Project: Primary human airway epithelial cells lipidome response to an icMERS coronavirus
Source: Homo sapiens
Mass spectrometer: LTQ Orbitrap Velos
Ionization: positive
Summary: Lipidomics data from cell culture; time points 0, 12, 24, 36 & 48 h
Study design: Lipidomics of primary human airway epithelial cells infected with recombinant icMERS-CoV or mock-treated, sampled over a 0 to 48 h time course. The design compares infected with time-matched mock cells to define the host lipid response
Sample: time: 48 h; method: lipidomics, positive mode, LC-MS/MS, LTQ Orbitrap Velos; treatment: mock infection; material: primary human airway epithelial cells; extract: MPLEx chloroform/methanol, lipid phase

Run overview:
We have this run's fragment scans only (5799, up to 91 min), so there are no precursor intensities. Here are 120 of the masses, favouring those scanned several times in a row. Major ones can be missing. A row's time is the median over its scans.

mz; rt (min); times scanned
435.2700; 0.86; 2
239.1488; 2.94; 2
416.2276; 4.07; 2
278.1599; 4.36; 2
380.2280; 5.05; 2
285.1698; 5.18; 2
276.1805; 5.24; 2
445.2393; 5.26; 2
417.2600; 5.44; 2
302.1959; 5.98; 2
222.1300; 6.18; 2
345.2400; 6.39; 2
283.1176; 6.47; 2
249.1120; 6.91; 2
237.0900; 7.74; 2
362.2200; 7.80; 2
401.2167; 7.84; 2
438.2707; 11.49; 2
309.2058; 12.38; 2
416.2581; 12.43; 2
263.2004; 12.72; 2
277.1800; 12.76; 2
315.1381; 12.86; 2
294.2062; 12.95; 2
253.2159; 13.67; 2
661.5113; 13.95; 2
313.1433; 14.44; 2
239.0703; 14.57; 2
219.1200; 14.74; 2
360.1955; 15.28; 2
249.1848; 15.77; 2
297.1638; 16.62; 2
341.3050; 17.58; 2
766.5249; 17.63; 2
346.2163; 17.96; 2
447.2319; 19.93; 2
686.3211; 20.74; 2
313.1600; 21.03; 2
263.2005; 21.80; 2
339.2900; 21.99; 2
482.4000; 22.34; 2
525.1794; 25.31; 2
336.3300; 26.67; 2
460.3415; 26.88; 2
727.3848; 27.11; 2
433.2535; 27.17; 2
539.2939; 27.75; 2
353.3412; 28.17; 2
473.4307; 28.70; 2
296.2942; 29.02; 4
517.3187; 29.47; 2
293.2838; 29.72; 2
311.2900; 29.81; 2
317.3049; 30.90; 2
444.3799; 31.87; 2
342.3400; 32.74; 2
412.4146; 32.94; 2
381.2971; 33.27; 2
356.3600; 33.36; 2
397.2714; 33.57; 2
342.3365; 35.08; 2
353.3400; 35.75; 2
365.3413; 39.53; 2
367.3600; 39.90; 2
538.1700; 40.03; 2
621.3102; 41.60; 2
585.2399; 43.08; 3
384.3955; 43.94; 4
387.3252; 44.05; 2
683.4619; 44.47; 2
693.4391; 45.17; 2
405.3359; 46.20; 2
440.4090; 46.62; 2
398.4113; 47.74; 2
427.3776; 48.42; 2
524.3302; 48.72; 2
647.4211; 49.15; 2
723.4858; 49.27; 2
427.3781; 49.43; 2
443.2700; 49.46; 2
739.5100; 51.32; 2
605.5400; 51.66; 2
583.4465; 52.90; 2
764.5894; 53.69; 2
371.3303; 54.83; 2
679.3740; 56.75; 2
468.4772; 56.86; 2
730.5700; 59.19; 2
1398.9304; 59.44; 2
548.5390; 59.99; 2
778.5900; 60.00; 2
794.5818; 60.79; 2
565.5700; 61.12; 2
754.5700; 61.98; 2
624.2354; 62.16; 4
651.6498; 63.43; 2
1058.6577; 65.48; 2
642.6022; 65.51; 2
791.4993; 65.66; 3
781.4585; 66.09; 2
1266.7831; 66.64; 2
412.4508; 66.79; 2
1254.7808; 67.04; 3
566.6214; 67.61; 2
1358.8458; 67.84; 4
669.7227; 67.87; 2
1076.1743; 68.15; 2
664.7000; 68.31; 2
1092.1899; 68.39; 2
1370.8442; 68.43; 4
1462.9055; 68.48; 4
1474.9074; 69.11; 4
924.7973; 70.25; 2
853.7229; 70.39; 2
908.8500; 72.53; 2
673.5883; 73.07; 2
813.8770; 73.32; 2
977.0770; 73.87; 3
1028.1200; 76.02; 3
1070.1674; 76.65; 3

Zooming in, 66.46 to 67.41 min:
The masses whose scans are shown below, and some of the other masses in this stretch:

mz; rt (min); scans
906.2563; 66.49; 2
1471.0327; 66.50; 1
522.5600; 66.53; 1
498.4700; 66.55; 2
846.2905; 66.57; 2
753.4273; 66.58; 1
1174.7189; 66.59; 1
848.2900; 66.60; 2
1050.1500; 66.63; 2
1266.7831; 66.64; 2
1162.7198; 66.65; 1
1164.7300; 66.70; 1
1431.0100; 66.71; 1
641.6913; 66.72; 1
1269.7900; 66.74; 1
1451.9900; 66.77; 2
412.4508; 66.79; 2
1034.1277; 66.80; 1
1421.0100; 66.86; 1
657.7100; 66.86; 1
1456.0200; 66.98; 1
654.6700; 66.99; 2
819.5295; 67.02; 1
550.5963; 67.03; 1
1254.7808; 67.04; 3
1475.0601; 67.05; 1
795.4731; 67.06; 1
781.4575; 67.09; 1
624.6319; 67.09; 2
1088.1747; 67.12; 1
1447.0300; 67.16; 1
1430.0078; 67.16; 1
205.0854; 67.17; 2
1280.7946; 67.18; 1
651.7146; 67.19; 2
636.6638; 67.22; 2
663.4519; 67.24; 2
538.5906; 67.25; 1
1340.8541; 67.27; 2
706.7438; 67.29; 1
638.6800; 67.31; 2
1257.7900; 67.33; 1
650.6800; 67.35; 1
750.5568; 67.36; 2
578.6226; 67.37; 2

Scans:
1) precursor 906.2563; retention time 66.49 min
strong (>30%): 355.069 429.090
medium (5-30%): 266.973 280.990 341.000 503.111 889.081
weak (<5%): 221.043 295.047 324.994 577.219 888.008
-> Reads as siloxane background ion. This scan alone may not settle the call.

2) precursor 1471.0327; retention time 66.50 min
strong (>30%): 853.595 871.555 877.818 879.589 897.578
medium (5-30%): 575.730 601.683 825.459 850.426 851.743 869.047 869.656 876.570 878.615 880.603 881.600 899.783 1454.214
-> Tentative composition C81H150NO17P2+. Much of the strong signal is not assigned to this ion.

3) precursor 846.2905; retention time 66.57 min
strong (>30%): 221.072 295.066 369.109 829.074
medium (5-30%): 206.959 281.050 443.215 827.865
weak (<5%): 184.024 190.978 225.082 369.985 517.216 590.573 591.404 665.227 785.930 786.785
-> Reads as siloxane background ion. This scan alone may not settle the call.

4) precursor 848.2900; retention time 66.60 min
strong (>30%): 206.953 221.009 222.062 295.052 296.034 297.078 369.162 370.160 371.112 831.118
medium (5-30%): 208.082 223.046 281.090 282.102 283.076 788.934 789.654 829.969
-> Reads as siloxane background ion. This scan alone may not settle the call.

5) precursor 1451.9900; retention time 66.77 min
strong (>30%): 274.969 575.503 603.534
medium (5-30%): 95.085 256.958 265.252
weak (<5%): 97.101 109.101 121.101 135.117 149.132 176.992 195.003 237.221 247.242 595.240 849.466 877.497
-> Peaks explained: 274.969 C3H10NaO9P2+, 265.252 C18H33O+, 256.958 C3H8NaO8P2+. Likely formula C79H146O17P2 ([M+Na]+, ion C79H146NaO17P2+). Class: Glycerophospholipids.

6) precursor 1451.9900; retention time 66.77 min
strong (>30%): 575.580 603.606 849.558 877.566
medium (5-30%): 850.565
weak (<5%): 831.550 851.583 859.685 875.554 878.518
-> Tentative composition C79H146NaO17P2+. This scan alone may not settle the call. Much of the strong signal is not assigned to this ion.

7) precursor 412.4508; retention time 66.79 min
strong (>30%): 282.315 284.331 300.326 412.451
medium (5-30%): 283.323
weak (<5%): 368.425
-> Likely formula C27H58NO ([M]+, ion C27H58NO+). Class: Organonitrogen compounds.

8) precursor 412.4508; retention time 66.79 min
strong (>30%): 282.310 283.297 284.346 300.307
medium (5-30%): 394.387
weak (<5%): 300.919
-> Composition C27H58NO+; not identified further. This scan alone may not settle the call. Much of the strong signal is not assigned to this ion.

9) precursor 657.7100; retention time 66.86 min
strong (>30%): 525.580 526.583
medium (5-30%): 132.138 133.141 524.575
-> Reads as inorganic or metal-containing ion.

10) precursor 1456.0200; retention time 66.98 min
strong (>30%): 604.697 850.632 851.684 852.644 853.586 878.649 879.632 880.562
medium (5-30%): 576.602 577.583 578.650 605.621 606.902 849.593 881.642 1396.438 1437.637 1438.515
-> Tentative composition C81H149O17P2+. Another ion of the same compound would help confirm this. Much of the strong signal is not assigned to this ion.

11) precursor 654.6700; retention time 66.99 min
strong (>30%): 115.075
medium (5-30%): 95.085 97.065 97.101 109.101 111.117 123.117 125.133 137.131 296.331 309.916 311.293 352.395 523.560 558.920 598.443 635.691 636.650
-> By mass alone: 123.117 C9H15+, 111.117 C8H15+, 109.101 C8H13+, 97.101 C7H13+, 97.065 C6H9O+.

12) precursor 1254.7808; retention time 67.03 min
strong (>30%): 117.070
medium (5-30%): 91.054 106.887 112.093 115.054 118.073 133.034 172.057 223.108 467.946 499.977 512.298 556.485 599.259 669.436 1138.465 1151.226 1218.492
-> By mass alone: 117.070 C9H9+, 115.054 C9H7+, 91.054 C7H7+. Commonly read as 91.054 (benzyl or tropylium), though other structures fit.

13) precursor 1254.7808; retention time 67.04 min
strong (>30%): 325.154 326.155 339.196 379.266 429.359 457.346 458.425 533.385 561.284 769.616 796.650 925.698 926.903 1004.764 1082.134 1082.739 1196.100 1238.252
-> Tentative composition C59H113N7O19P+.

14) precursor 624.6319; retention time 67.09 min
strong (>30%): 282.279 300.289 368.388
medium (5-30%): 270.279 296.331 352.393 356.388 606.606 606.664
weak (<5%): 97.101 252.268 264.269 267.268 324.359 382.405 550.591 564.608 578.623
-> Probably Cer 40:0;O2, C40H81NO3, as [M+H]+.

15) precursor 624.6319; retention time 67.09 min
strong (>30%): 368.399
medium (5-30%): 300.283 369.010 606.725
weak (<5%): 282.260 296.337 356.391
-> Composition C40H82NO3+; not identified further. This scan alone may not settle the call.

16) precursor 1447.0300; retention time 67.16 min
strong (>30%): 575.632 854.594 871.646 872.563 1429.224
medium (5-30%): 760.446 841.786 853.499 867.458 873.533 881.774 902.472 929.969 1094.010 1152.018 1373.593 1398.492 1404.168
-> Tentative composition C79H150NO17P2+. Another ion of the same compound would help confirm this. Much of the strong signal is not assigned to this ion.

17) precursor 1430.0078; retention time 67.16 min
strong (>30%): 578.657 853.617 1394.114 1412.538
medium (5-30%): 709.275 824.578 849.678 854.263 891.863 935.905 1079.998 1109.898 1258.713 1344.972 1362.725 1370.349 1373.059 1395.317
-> Tentative composition C79H147O17P2+. Another ion of the same compound would help confirm this. Much of the strong signal is not assigned to this ion.

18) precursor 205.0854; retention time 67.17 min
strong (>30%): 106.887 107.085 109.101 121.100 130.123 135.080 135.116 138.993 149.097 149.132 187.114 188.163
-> Tentative composition C12H13O3+. This spectrum alone may not be enough to confirm it.

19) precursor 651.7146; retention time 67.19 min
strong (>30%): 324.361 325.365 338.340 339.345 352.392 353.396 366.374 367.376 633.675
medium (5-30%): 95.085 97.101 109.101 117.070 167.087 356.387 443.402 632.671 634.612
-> By mass alone: 117.070 C9H9+, 109.101 C8H13+, 97.101 C7H13+, 95.085 C7H11+.

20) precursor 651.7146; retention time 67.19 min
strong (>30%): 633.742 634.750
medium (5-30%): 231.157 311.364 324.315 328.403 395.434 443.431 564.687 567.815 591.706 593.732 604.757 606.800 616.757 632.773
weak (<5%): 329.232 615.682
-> Reads as inorganic or metal-containing ion.

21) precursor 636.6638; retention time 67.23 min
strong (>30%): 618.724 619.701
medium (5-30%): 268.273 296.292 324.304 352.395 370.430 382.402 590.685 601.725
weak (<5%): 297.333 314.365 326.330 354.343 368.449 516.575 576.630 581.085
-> Tentative composition C42H86NO2+.

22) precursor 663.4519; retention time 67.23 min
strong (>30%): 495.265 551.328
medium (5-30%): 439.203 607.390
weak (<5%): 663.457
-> Assigned product ions: 551.328 C34H48O4P+, 495.265 C30H40O4P+. [M+H]+ of Tris(2,4-di-tert-butylphenyl)phosphate (C42H63O4P); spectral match. CC(C)(C)c1ccc(OP(=O)(Oc2ccc(C(C)(C)C)cc2C(C)(C)C)Oc2ccc(C(C)(C)C)cc2C(C)(C)C)c(C(C)(C)C)c1. Belongs to Organic phosphoric acids and derivatives.

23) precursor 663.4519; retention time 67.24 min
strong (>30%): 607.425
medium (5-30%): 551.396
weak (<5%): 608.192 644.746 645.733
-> Likely Tris(2,4-di-tert-butylphenyl)phosphate, CC(C)(C)c1ccc(OP(=O)(Oc2ccc(C(C)(C)C)cc2C(C)(C)C)Oc2ccc(C(C)(C)C)cc2C(C)(C)C)c(C(C)(C)C)c1 (C42H63O4P, [M+H]+). This scan alone may not settle the call.
Ranked candidates for C42H63O4P [M+H]+: 0.74 Tris(2,4-di-tert-butylphenyl)phosphate, CC(C)(C)c1ccc(OP(=O)(Oc2ccc(C(C)(C)C)cc2C(C)(C)C)Oc2ccc(C(C)(C)C)cc2C(C)(C)C)c(C(C)(C)C)c1 | 0.04 tris(3,5-ditert-butylphenyl) phosphate, CC(C)(C)c1cc(OP(=O)(Oc2cc(C(C)(C)C)cc(C(C)(C)C)c2)Oc2cc(C(C)(C)C)cc(C(C)(C)C)c2)cc(C(C)(C)C)c1 | 0.22 other

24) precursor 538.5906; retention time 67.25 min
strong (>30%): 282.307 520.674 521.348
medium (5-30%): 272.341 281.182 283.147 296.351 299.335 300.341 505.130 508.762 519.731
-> Composition C36H76NO+; not identified further. This scan alone may not settle the call.

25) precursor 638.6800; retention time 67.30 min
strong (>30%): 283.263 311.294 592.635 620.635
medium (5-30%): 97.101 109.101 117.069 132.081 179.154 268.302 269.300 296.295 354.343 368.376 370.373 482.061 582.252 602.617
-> By mass alone: 132.081 C9H10N+, 117.069 C9H9+, 109.101 C8H13+, 97.101 C7H13+.

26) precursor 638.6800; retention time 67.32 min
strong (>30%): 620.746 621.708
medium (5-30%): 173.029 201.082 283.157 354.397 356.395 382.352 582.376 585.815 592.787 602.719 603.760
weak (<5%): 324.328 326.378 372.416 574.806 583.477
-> Tentative composition C42H88NO2+. This scan alone may not settle the call. Much of the strong signal is not assigned to this ion.

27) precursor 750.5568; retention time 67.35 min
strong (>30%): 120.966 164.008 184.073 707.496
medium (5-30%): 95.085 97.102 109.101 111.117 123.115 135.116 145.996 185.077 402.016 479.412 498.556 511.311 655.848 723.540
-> By mass alone: 135.116 C10H15+, 111.117 C8H15+, 109.101 C8H13+, 97.102 C7H13+, 95.085 C7H11+.

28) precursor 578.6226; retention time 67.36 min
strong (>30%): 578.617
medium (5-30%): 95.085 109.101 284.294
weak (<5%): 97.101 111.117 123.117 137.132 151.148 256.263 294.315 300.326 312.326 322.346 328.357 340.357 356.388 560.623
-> Formula candidates: C39H80NO+ 0.64. Assuming C39H80NO+: assigned product ions: 284.294 C18H38NO+, 109.101 C8H13+.

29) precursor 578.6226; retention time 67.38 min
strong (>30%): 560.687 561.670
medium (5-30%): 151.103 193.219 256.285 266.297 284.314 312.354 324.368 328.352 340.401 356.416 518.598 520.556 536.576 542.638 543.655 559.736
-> Tentative composition C39H80NO+. This scan alone may not settle the call.

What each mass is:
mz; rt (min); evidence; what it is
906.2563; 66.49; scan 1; probably a siloxane background ion
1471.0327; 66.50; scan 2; tentatively C81H150NO17P2+ (the spectrum may be mixed)
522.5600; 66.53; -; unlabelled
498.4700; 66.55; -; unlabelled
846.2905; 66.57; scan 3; probably a siloxane background ion
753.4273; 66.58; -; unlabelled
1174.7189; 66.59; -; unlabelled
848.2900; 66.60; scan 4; probably a siloxane background ion
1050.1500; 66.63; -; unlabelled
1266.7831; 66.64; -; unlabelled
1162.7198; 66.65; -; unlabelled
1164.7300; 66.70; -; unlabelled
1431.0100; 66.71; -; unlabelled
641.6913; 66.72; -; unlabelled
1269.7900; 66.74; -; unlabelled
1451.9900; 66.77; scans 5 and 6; probably C79H146O17P2 [M+Na]+
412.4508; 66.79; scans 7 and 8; probably C27H58NO [M]+
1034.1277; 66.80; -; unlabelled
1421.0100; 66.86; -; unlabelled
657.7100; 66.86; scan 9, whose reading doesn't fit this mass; unlabelled
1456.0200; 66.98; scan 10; tentatively C81H149O17P2+ (the spectrum may be mixed)
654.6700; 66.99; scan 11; unlabelled
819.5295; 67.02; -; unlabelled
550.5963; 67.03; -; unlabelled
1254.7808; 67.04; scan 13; tentatively C59H113N7O19P+
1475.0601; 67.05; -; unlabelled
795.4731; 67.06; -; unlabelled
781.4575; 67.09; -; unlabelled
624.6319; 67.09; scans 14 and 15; likely Cer 40:0;O2, C40H81NO3 [M+H]+
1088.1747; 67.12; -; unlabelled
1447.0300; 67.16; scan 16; tentatively C79H150NO17P2+ (the spectrum may be mixed)
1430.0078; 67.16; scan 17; tentatively C79H147O17P2+ (the spectrum may be mixed)
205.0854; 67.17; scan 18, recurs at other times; tentatively C12H13O3+ (perhaps background, or a peak's tail)
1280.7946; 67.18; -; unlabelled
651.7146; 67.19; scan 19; unlabelled
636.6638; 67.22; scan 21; tentatively C42H86NO2+
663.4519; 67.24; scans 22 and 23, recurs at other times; putatively Tris(2,4-di-tert-butylphenyl)phosphate, C42H63O4P [M+H]+, usually a lab contaminant (perhaps background, or a peak's tail)
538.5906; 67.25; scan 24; probably C36H76NO+
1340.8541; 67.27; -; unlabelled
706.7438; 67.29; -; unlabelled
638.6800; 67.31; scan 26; tentatively C42H88NO2+ (the spectrum may be mixed)
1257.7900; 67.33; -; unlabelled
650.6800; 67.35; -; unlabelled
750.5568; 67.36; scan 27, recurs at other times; unlabelled (perhaps background, or a peak's tail)
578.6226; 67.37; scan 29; tentatively C39H80NO+